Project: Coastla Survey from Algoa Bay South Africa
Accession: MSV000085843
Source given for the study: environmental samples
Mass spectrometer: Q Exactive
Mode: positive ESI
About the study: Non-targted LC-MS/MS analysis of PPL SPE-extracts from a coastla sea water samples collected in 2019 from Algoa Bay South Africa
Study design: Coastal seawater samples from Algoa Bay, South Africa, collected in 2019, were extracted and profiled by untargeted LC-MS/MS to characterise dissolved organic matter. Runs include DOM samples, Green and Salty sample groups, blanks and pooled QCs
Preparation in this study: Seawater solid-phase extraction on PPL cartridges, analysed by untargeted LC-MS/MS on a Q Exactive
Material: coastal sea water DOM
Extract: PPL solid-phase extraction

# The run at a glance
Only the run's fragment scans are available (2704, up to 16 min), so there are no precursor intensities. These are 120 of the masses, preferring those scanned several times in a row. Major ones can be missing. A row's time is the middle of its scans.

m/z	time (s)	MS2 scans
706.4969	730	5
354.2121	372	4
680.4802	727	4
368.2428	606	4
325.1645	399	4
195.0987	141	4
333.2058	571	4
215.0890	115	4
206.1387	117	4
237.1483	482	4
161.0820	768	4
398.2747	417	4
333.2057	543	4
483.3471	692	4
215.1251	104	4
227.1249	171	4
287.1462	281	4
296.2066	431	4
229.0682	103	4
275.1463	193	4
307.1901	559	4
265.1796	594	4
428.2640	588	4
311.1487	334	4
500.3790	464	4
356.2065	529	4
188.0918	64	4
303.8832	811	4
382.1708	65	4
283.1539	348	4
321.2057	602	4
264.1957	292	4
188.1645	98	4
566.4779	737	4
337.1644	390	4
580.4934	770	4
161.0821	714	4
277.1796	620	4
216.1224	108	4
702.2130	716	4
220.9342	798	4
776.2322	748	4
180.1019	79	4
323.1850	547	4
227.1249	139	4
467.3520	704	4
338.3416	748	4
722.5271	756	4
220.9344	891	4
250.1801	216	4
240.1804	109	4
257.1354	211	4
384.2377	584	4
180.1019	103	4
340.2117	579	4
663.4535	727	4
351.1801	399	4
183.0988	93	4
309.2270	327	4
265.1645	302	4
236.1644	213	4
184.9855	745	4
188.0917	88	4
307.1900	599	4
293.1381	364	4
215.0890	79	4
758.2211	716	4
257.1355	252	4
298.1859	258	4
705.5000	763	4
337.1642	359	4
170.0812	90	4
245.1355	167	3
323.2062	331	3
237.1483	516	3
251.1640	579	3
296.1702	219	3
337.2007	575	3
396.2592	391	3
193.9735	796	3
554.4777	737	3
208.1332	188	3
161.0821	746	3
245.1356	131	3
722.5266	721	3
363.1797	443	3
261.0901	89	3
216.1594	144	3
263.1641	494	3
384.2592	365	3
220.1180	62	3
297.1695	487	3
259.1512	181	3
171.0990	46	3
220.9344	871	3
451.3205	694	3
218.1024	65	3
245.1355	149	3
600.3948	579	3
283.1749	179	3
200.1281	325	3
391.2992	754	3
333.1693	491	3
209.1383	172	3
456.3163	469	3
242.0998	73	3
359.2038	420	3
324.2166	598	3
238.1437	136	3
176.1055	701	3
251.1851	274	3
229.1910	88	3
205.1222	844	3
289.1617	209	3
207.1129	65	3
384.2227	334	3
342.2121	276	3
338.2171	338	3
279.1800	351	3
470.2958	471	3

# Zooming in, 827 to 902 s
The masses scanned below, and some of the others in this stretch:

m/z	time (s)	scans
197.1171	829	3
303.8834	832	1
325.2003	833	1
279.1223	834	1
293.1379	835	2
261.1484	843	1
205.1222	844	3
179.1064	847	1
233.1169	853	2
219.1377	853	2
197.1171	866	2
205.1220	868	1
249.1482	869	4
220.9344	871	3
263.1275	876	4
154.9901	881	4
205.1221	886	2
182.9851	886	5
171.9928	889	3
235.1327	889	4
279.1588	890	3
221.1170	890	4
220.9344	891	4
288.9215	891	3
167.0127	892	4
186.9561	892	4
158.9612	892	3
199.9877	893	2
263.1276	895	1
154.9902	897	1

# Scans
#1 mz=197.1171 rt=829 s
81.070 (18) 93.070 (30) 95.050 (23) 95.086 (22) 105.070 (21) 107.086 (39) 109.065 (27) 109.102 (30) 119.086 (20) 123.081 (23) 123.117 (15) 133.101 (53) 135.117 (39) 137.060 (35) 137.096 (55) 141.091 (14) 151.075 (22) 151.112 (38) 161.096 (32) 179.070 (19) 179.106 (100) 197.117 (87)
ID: [M+H]+ of C11H16O3. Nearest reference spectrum Loliolide, CC1(C)CC(O)CC2(C)OC(=O)C=C12; the fit is partial, so an isomer is as likely.
Peaks: 81.070 C6H9+; 93.070 C7H9+; 95.050 C6H7O+; 95.086 C7H11+; 105.070 C8H9+ (C3H8O3 lost); 107.086 C8H11+ (C3H6O3 lost); 109.065 C7H9O+ (C4H8O2 lost); 109.102 C8H13+ (C3H4O3 lost); 119.086 C9H11+ (C2H6O3 lost); 123.081 C8H11O+ (C3H6O2 lost); 123.117 C9H15+ (C2H2O3 lost); 135.117 C10H15+ (CH2O3 lost); 137.060 C8H9O2+ (C3H8O lost); 137.096 C9H13O+ (C2H4O2 lost); 151.075 C9H11O2+ (C2H6O lost); 151.112 C10H15O+ (CH2O2 lost); 161.096 C11H13O+ (2 H2O lost); 179.106 C11H15O2+ (H2O lost); 197.117 C11H17O3+ (precursor)

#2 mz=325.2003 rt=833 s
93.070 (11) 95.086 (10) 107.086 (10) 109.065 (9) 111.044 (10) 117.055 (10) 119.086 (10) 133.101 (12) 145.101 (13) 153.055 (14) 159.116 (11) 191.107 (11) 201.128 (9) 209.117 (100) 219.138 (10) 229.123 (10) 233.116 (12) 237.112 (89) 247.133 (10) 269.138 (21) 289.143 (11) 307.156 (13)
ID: Likely formula C18H28O5 ([M+H]+, ion C18H29O5+). A better scan would help confirm this. (p = 0.81).
Peaks: 93.070 C7H9+; 95.086 C7H11+; 107.086 C8H11+; 109.065 C7H9O+; 111.044 C6H7O2+; 117.055 C5H9O3+; 119.086 C9H11+; 145.101 C11H13+; 153.055 C8H9O3+; 159.116 C12H15+; 191.107 C12H15O2+; 209.117 C12H17O3+; 219.138 C14H19O2+; 229.123 C15H17O2+; 237.112 C13H17O4+ (C5H12O lost); 247.133 C15H19O3+; 269.138 C14H21O5+ (C4H8 lost)

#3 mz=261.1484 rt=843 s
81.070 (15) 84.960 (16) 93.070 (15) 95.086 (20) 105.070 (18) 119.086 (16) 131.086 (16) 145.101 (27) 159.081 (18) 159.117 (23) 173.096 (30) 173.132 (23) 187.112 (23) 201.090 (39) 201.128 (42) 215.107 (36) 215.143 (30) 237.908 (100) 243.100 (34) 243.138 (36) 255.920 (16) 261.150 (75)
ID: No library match. Formula: undetermined. Mass differences fit H2O to 243.138, CH2O2 to 215.143, C2H6O to 215.107, C2H4O2 to 201.128. Small ions: 173.132 C13H17+, 159.117 C12H15+, 145.101 C11H13+, 131.086 C10H11+, 119.086 C9H11+, 105.070 C8H9+, 95.086 C7H11+, 93.070 C7H9+.

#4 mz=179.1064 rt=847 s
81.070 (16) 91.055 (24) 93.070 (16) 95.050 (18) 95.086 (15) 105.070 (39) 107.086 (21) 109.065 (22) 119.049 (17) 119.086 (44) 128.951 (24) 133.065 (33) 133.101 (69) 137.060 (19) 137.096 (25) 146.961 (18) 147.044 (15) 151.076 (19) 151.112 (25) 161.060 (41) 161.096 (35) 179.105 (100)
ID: The ion is C11H15O2+. (p = 1.00).
Peaks: 81.070 C6H9+ (C5H6O2 lost); 91.055 C7H7+ (C4H8O2 lost); 93.070 C7H9+ (C4H6O2 lost); 95.050 C6H7O+ (C5H8O lost); 95.086 C7H11+ (C4H4O2 lost); 105.070 C8H9+ (C3H6O2 lost); 107.086 C8H11+ (C3H4O2 lost); 109.065 C7H9O+ (C4H6O lost); 119.049 C8H7O+ (C3H8O lost); 119.086 C9H11+ (C2H4O2 lost); 133.065 C9H9O+ (C2H6O lost); 137.060 C8H9O2+ (C3H6 lost); 137.096 C9H13O+ (C2H2O lost); 151.076 C9H11O2+ (C2H4 lost); 151.112 C10H15O+ (CO lost); 161.096 C11H13O+ (H2O lost); 179.105 C11H15O2+ (precursor)

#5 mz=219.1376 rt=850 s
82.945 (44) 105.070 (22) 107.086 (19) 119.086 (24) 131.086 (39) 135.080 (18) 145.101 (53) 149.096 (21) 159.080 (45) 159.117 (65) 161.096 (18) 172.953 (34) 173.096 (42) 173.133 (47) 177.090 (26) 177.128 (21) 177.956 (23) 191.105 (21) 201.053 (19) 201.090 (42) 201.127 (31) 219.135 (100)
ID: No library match. Ranked ion formulas (unconfirmed): C14H19O2+, score 0.84. If C14H19O2+: assigned product ions: 201.127 C14H17O+, 177.128 C12H17O+, 177.090 C11H13O2+, 173.133 C13H17+, 173.096 C12H13O+, 161.096 C11H13O+, 159.117 C12H15+, 159.080 C11H11O+, 149.096 C10H13O+, 145.101 C11H13+, 131.086 C10H11+, 119.086 C9H11+, 107.086 C8H11+, 105.070 C8H9+. Mass differences fit H2O to 201.127, CH2O2 to 173.133, C2H6O to 173.096, C2H4O2 to 159.117.

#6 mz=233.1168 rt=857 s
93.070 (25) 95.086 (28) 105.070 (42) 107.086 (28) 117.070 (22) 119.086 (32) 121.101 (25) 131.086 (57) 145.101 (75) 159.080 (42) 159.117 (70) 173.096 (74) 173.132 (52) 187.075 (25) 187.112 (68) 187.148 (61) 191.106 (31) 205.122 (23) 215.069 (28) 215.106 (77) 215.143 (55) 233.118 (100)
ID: The ion is C14H17O3+. (p = 0.99).
Peaks: 93.070 C7H9+; 95.086 C7H11+; 105.070 C8H9+; 107.086 C8H11+; 117.070 C9H9+; 119.086 C9H11+; 131.086 C10H11+; 145.101 C11H13+ (C3H4O3 lost); 159.080 C11H11O+ (C3H6O2 lost); 159.117 C12H15+ (C2H2O3 lost); 173.096 C12H13O+ (C2H4O2 lost); 187.075 C12H11O2+ (C2H6O lost); 187.112 C13H15O+ (CH2O2 lost); 191.106 C12H15O2+ (C2H2O lost); 205.122 C13H17O2+ (CO lost); 215.106 C14H15O2+ (H2O lost); 233.118 C14H17O3+ (precursor)

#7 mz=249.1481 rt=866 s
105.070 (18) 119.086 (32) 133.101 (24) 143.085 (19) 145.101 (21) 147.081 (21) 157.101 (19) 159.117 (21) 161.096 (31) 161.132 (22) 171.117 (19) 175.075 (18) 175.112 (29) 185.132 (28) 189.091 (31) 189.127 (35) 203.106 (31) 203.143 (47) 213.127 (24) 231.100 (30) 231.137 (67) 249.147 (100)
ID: C15H20O3, [M+H]+: parthenolide or an isomer (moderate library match). C=C1C(=O)OC2C1CCC(C)=CCCC1(C)OC21 Could also be Damsin (C=C1C(=O)OC2C1CCC(C)C1CCC(=O)C12C). Belongs to Lipids and lipid-like molecules > Prenol lipids.
Peaks: 105.070 C8H9+; 119.086 C9H11+; 143.085 C11H11+; 145.101 C11H13+; 147.081 C10H11O+; 157.101 C12H13+ (C3H8O3 lost); 159.117 C12H15+ (C3H6O3 lost); 161.096 C11H13O+ (C4H8O2 lost); 161.132 C12H17+ (C3H4O3 lost); 171.117 C13H15+ (C2H6O3 lost); 175.075 C11H11O2+ (C4H10O lost); 175.112 C12H15O+ (C3H6O2 lost); 185.132 C14H17+ (CH2O2 + H2O lost); 189.091 C12H13O2+ (C3H8O lost); 189.127 C13H17O+ (C2H4O2 lost); 203.106 C13H15O2+ (C2H6O lost); 203.143 C14H19O+ (CH2O2 lost); 213.127 C15H17O+ (2 H2O lost); 231.137 C15H19O2+ (H2O lost); 249.147 C15H21O3+ (precursor)

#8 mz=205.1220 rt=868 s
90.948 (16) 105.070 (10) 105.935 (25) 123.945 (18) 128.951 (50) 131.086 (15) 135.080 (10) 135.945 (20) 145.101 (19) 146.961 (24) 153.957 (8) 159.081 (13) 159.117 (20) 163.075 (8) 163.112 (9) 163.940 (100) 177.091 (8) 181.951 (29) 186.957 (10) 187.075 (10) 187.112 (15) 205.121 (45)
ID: The ion is C13H17O2+. A better scan would help confirm this. Much of the strong signal is not assigned to this ion.

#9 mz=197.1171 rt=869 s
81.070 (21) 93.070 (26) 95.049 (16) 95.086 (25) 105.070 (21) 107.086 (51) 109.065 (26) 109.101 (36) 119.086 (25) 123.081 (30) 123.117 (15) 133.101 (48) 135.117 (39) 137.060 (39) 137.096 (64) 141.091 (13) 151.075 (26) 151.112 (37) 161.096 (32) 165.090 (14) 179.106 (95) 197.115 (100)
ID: Level 3: C11H16O3 | [M+H]+ | Loliolide or isomer | CC1(C)CC(O)CC2(C)OC(=O)C=C12.
Peaks: 81.070 C6H9+; 93.070 C7H9+; 95.049 C6H7O+; 95.086 C7H11+; 105.070 C8H9+ (C3H8O3 lost); 107.086 C8H11+ (C3H6O3 lost); 109.065 C7H9O+ (C4H8O2 lost); 109.101 C8H13+ (C3H4O3 lost); 119.086 C9H11+ (C2H6O3 lost); 123.081 C8H11O+ (C3H6O2 lost); 123.117 C9H15+ (C2H2O3 lost); 135.117 C10H15+ (CH2O3 lost); 137.060 C8H9O2+ (C3H8O lost); 137.096 C9H13O+ (C2H4O2 lost); 151.075 C9H11O2+ (C2H6O lost); 151.112 C10H15O+ (CH2O2 lost); 161.096 C11H13O+ (2 H2O lost); 179.106 C11H15O2+ (H2O lost); 197.115 C11H17O3+ (precursor)

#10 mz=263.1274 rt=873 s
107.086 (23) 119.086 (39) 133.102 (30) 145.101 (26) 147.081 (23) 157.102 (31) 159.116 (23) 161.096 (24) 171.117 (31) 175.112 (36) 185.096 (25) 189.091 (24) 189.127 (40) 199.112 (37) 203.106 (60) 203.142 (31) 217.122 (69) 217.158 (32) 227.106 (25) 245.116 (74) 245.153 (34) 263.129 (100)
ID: The ion is C15H19O4+. (p = 1.00).
Peaks: 107.086 C8H11+; 119.086 C9H11+; 145.101 C11H13+; 147.081 C10H11O+; 157.102 C12H13+; 159.116 C12H15+; 161.096 C11H13O+; 171.117 C13H15+ (C2H4O4 lost); 175.112 C12H15O+ (C3H4O3 lost); 185.096 C13H13O+ (C2H6O3 lost); 189.091 C12H13O2+ (C3H6O2 lost); 189.127 C13H17O+ (C2H2O3 lost); 199.112 C14H15O+ (CH2O2 + H2O lost); 203.106 C13H15O2+ (C2H4O2 lost); 217.122 C14H17O2+ (CH2O2 lost); 227.106 C15H15O2+ (2 H2O lost); 263.129 C15H19O4+ (precursor)

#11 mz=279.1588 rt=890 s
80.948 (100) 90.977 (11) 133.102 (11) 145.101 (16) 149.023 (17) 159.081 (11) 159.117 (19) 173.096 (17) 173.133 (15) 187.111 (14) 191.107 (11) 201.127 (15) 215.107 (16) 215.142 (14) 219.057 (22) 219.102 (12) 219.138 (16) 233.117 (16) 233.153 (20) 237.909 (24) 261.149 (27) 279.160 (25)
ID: Likely formula C16H22O4 ([M+H]+, ion C16H23O4+). (p = 0.93).
Peaks: 145.101 C11H13+; 149.023 C8H5O3+; 159.081 C11H11O+; 159.117 C12H15+; 173.096 C12H13O+; 173.133 C13H17+; 187.111 C13H15O+ (C3H8O3 lost); 191.107 C12H15O2+ (C4H8O2 lost); 201.127 C14H17O+ (C2H6O3 lost); 215.107 C14H15O2+; 215.142 C15H19O+ (CH2O2 + H2O lost); 219.102 C13H15O3+ (C3H8O lost); 219.138 C14H19O2+ (C2H4O2 lost); 233.117 C14H17O3+ (C2H6O lost); 233.153 C15H21O2+ (CH2O2 lost); 261.149 C16H21O3+ (H2O lost); 279.160 C16H23O4+ (precursor)

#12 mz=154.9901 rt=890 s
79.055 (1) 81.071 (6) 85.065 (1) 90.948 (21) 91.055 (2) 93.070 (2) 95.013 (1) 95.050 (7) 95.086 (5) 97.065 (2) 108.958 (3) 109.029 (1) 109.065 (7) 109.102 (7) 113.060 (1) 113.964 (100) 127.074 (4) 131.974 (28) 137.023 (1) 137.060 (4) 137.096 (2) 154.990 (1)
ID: Likely iron adduct ion: FeC4H7N2O+. (p = 0.92)

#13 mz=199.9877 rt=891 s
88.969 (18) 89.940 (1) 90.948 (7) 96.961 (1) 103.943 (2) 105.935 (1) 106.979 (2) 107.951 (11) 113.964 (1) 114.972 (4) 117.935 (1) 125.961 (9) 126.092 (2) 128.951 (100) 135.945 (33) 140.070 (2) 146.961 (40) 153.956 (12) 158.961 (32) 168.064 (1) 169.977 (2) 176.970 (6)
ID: Reads as inorganic or metal-containing ion. (p = 0.80)

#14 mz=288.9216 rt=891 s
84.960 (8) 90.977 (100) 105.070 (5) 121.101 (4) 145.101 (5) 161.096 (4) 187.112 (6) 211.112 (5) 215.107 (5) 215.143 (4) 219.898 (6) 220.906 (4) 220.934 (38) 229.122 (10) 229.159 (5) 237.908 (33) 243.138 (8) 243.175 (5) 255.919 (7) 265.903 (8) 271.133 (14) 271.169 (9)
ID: Reads as inorganic or metal-containing ion. A better scan would help confirm this. (p = 0.78)

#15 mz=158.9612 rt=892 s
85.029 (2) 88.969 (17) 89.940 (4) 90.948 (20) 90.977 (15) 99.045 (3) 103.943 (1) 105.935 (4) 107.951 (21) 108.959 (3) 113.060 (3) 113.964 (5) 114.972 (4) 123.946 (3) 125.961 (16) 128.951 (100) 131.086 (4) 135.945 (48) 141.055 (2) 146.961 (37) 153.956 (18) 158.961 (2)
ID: Reads as inorganic or metal-containing ion. (p = 0.80)

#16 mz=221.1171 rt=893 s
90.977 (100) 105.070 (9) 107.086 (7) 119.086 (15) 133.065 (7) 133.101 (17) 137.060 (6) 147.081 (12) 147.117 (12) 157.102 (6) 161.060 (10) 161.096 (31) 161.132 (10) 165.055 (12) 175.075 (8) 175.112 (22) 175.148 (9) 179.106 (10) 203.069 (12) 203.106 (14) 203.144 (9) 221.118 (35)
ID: The ion is C13H17O3+. (p = 1.00).
Peaks: 105.070 C8H9+; 107.086 C8H11+; 119.086 C9H11+; 133.065 C9H9O+ (C4H8O2 lost); 137.060 C8H9O2+ (C5H8O lost); 147.081 C10H11O+ (C3H6O2 lost); 147.117 C11H15+ (C2H2O3 lost); 157.102 C12H13+ (CH2O2 + H2O lost); 161.060 C10H9O2+ (C3H8O lost); 161.096 C11H13O+ (C2H4O2 lost); 165.055 C9H9O3+ (C4H8 lost); 175.075 C11H11O2+ (C2H6O lost); 175.112 C12H15O+ (CH2O2 lost); 179.106 C11H15O2+ (C2H2O lost); 203.106 C13H15O2+ (H2O lost); 221.118 C13H17O3+ (precursor)

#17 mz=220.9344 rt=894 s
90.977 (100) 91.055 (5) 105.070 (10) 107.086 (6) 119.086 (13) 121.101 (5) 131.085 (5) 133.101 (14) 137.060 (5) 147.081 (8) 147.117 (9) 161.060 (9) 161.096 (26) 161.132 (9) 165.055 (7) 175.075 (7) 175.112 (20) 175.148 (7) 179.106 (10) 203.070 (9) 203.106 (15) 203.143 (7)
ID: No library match. Formula: undetermined.

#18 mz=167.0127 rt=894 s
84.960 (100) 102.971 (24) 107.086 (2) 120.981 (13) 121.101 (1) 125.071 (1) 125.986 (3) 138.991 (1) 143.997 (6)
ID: Reads as inorganic or metal-containing ion. (p = 0.80)

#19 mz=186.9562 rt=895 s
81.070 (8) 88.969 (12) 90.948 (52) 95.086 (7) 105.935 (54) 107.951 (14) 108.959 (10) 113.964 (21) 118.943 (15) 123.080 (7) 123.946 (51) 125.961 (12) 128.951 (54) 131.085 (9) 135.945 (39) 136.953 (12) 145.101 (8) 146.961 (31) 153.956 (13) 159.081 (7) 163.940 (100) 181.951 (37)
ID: Reads as inorganic or metal-containing ion. (p = 0.80)

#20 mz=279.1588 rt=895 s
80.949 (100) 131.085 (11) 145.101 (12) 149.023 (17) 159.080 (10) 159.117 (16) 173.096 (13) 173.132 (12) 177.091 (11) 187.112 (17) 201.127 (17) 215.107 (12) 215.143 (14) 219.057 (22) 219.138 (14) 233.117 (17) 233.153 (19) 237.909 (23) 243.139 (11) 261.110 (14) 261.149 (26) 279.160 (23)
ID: Likely formula C16H22O4 ([M+H]+, ion C16H23O4+). (p = 0.93).
Peaks: 131.085 C10H11+; 145.101 C11H13+; 149.023 C8H5O3+; 159.080 C11H11O+; 159.117 C12H15+; 173.096 C12H13O+; 173.132 C13H17+; 177.091 C11H13O2+; 187.112 C13H15O+ (C3H8O3 lost); 201.127 C14H17O+ (C2H6O3 lost); 215.107 C14H15O2+; 215.143 C15H19O+ (CH2O2 + H2O lost); 219.138 C14H19O2+ (C2H4O2 lost); 233.117 C14H17O3+ (C2H6O lost); 243.139 C16H19O2+ (2 H2O lost); 261.149 C16H21O3+ (H2O lost); 279.160 C16H23O4+ (precursor)

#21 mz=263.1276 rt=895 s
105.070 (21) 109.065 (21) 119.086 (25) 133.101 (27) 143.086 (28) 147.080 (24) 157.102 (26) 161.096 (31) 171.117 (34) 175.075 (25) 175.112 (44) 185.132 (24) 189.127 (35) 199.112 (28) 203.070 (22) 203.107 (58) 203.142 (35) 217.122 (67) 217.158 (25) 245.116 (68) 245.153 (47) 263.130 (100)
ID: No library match. Formula: undetermined. Mass differences fit H2O to 245.116, CH2O2 to 217.122, C2H4O2 to 203.107, C2H2O3 to 189.127. Small ions: 171.117 C13H15+, 157.102 C12H13+, 143.086 C11H11+, 119.086 C9H11+, 109.065 C7H9O+, 105.070 C8H9+.

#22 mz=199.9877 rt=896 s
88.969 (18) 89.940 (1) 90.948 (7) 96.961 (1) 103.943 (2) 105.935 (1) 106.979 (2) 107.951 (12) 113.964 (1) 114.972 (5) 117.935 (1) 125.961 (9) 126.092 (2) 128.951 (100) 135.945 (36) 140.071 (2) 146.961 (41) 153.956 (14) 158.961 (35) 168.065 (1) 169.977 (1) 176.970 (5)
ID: Reads as inorganic or metal-containing ion. (p = 0.80)

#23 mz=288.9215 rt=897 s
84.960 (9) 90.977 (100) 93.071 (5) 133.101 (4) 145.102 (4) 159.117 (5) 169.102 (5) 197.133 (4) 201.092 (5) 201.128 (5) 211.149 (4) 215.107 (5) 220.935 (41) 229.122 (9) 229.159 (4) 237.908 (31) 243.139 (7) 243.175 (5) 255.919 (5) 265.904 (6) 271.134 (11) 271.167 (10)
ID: Reads as inorganic or metal-containing ion. A better scan would help confirm this. (p = 0.78)

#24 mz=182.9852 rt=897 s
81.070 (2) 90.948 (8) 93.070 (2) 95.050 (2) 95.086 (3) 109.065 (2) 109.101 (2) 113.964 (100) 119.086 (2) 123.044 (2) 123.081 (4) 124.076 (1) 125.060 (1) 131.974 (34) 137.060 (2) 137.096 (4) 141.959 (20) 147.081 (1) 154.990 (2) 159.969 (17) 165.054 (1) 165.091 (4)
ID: Reads as inorganic or metal-containing ion. A better scan would help confirm this. (p = 0.78)

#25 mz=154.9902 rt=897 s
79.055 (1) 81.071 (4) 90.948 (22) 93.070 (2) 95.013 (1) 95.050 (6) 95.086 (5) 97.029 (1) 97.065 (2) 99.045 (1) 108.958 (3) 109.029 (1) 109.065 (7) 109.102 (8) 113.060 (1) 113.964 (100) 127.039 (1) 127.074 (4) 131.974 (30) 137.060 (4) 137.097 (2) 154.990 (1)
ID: Likely iron adduct ion: FeC4H7N2O+. (p = 0.92)

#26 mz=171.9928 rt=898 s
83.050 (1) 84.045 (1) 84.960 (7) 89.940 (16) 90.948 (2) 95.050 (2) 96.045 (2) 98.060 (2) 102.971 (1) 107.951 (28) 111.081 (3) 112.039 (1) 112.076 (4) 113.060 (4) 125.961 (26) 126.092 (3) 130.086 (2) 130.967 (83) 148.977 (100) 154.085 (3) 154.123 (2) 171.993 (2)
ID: Reads as inorganic or metal-containing ion. (p = 0.80)

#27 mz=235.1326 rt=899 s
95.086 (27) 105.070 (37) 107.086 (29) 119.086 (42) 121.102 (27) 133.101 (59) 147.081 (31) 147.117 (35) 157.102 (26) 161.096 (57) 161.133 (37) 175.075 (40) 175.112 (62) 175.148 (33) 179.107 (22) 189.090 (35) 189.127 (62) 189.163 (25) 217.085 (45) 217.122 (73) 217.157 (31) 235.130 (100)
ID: Level 3: related to the [M+H]+ ion of parthenolide, C=C1C(=O)OC2C1CCC(C)=CCCC1(C)OC21, with -CH2 (-14.0157 Da). Ion C14H19O3+, neutral C14H18O3. Treat the relationship as a lead only.
Peaks: 95.086 C7H11+; 105.070 C8H9+; 107.086 C8H11+; 119.086 C9H11+; 147.081 C10H11O+ (C4H8O2 lost); 147.117 C11H15+ (C3H4O3 lost); 157.102 C12H13+ (C2H6O3 lost); 161.096 C11H13O+ (C3H6O2 lost); 161.133 C12H17+ (C2H2O3 lost); 175.075 C11H11O2+ (C3H8O lost); 175.112 C12H15O+ (C2H4O2 lost); 189.090 C12H13O2+ (C2H6O lost); 189.127 C13H17O+ (CH2O2 lost); 217.122 C14H17O2+ (H2O lost)

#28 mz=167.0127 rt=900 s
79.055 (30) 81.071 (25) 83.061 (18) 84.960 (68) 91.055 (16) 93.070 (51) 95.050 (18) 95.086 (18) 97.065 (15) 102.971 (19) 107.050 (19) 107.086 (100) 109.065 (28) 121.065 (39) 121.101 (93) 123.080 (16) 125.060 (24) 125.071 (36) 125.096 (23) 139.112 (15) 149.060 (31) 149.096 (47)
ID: Reads as inorganic or metal-containing ion. A better scan would help confirm this. (p = 0.78)

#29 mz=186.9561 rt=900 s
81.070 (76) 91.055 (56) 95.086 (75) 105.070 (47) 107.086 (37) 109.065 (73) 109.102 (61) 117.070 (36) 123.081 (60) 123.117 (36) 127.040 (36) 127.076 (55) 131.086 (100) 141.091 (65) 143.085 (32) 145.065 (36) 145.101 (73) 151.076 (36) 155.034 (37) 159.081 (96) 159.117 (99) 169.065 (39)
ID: Reads as inorganic or metal-containing ion. A better scan would help confirm this. (p = 0.78)

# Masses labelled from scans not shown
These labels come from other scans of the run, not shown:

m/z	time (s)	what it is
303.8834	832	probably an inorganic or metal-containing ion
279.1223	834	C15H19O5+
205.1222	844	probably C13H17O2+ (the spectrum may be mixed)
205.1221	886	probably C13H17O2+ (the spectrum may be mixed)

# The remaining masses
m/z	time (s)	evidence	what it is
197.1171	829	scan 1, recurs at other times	tentatively Loliolide or an isomer, C11H16O3 [M+H]+ (perhaps background, or a peak's tail)
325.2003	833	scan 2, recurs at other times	probably C18H28O5 [M+H]+ (perhaps background, or a peak's tail)
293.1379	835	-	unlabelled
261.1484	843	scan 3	unlabelled
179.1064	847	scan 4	C11H15O2+
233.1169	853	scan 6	C14H17O3+
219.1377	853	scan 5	unlabelled
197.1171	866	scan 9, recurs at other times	tentatively Loliolide or an isomer, C11H16O3 [M+H]+ (perhaps background, or a peak's tail)
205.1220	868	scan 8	probably C13H17O2+ (the spectrum may be mixed)
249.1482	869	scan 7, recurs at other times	tentatively parthenolide or an isomer, C15H20O3 [M+H]+ (perhaps background, or a peak's tail)
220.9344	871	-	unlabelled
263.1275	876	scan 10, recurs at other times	C15H19O4+ (perhaps background, or a peak's tail)
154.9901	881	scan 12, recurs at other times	probably an iron adduct ion (perhaps background, or a peak's tail)
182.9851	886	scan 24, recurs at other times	probably an inorganic or metal-containing ion (perhaps background, or a peak's tail)
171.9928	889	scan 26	probably an inorganic or metal-containing ion
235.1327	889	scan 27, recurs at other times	probably C14H18O3 [M+H]+ (perhaps background, or a peak's tail)
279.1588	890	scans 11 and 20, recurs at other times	probably C16H22O4 [M+H]+ (perhaps background, or a peak's tail)
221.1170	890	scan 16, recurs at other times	C13H17O3+ (perhaps background, or a peak's tail)
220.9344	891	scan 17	unlabelled
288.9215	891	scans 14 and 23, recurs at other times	probably an inorganic or metal-containing ion (perhaps background, or a peak's tail)
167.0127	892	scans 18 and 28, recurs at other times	probably an inorganic or metal-containing ion (perhaps background, or a peak's tail)
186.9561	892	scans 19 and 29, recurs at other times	probably an inorganic or metal-containing ion (perhaps background, or a peak's tail)
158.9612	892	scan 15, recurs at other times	probably an inorganic or metal-containing ion (perhaps background, or a peak's tail)
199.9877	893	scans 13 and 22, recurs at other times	probably an inorganic or metal-containing ion (perhaps background, or a peak's tail)
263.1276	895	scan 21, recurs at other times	unlabelled (perhaps background, or a peak's tail)
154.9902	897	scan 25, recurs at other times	probably an iron adduct ion (perhaps background, or a peak's tail)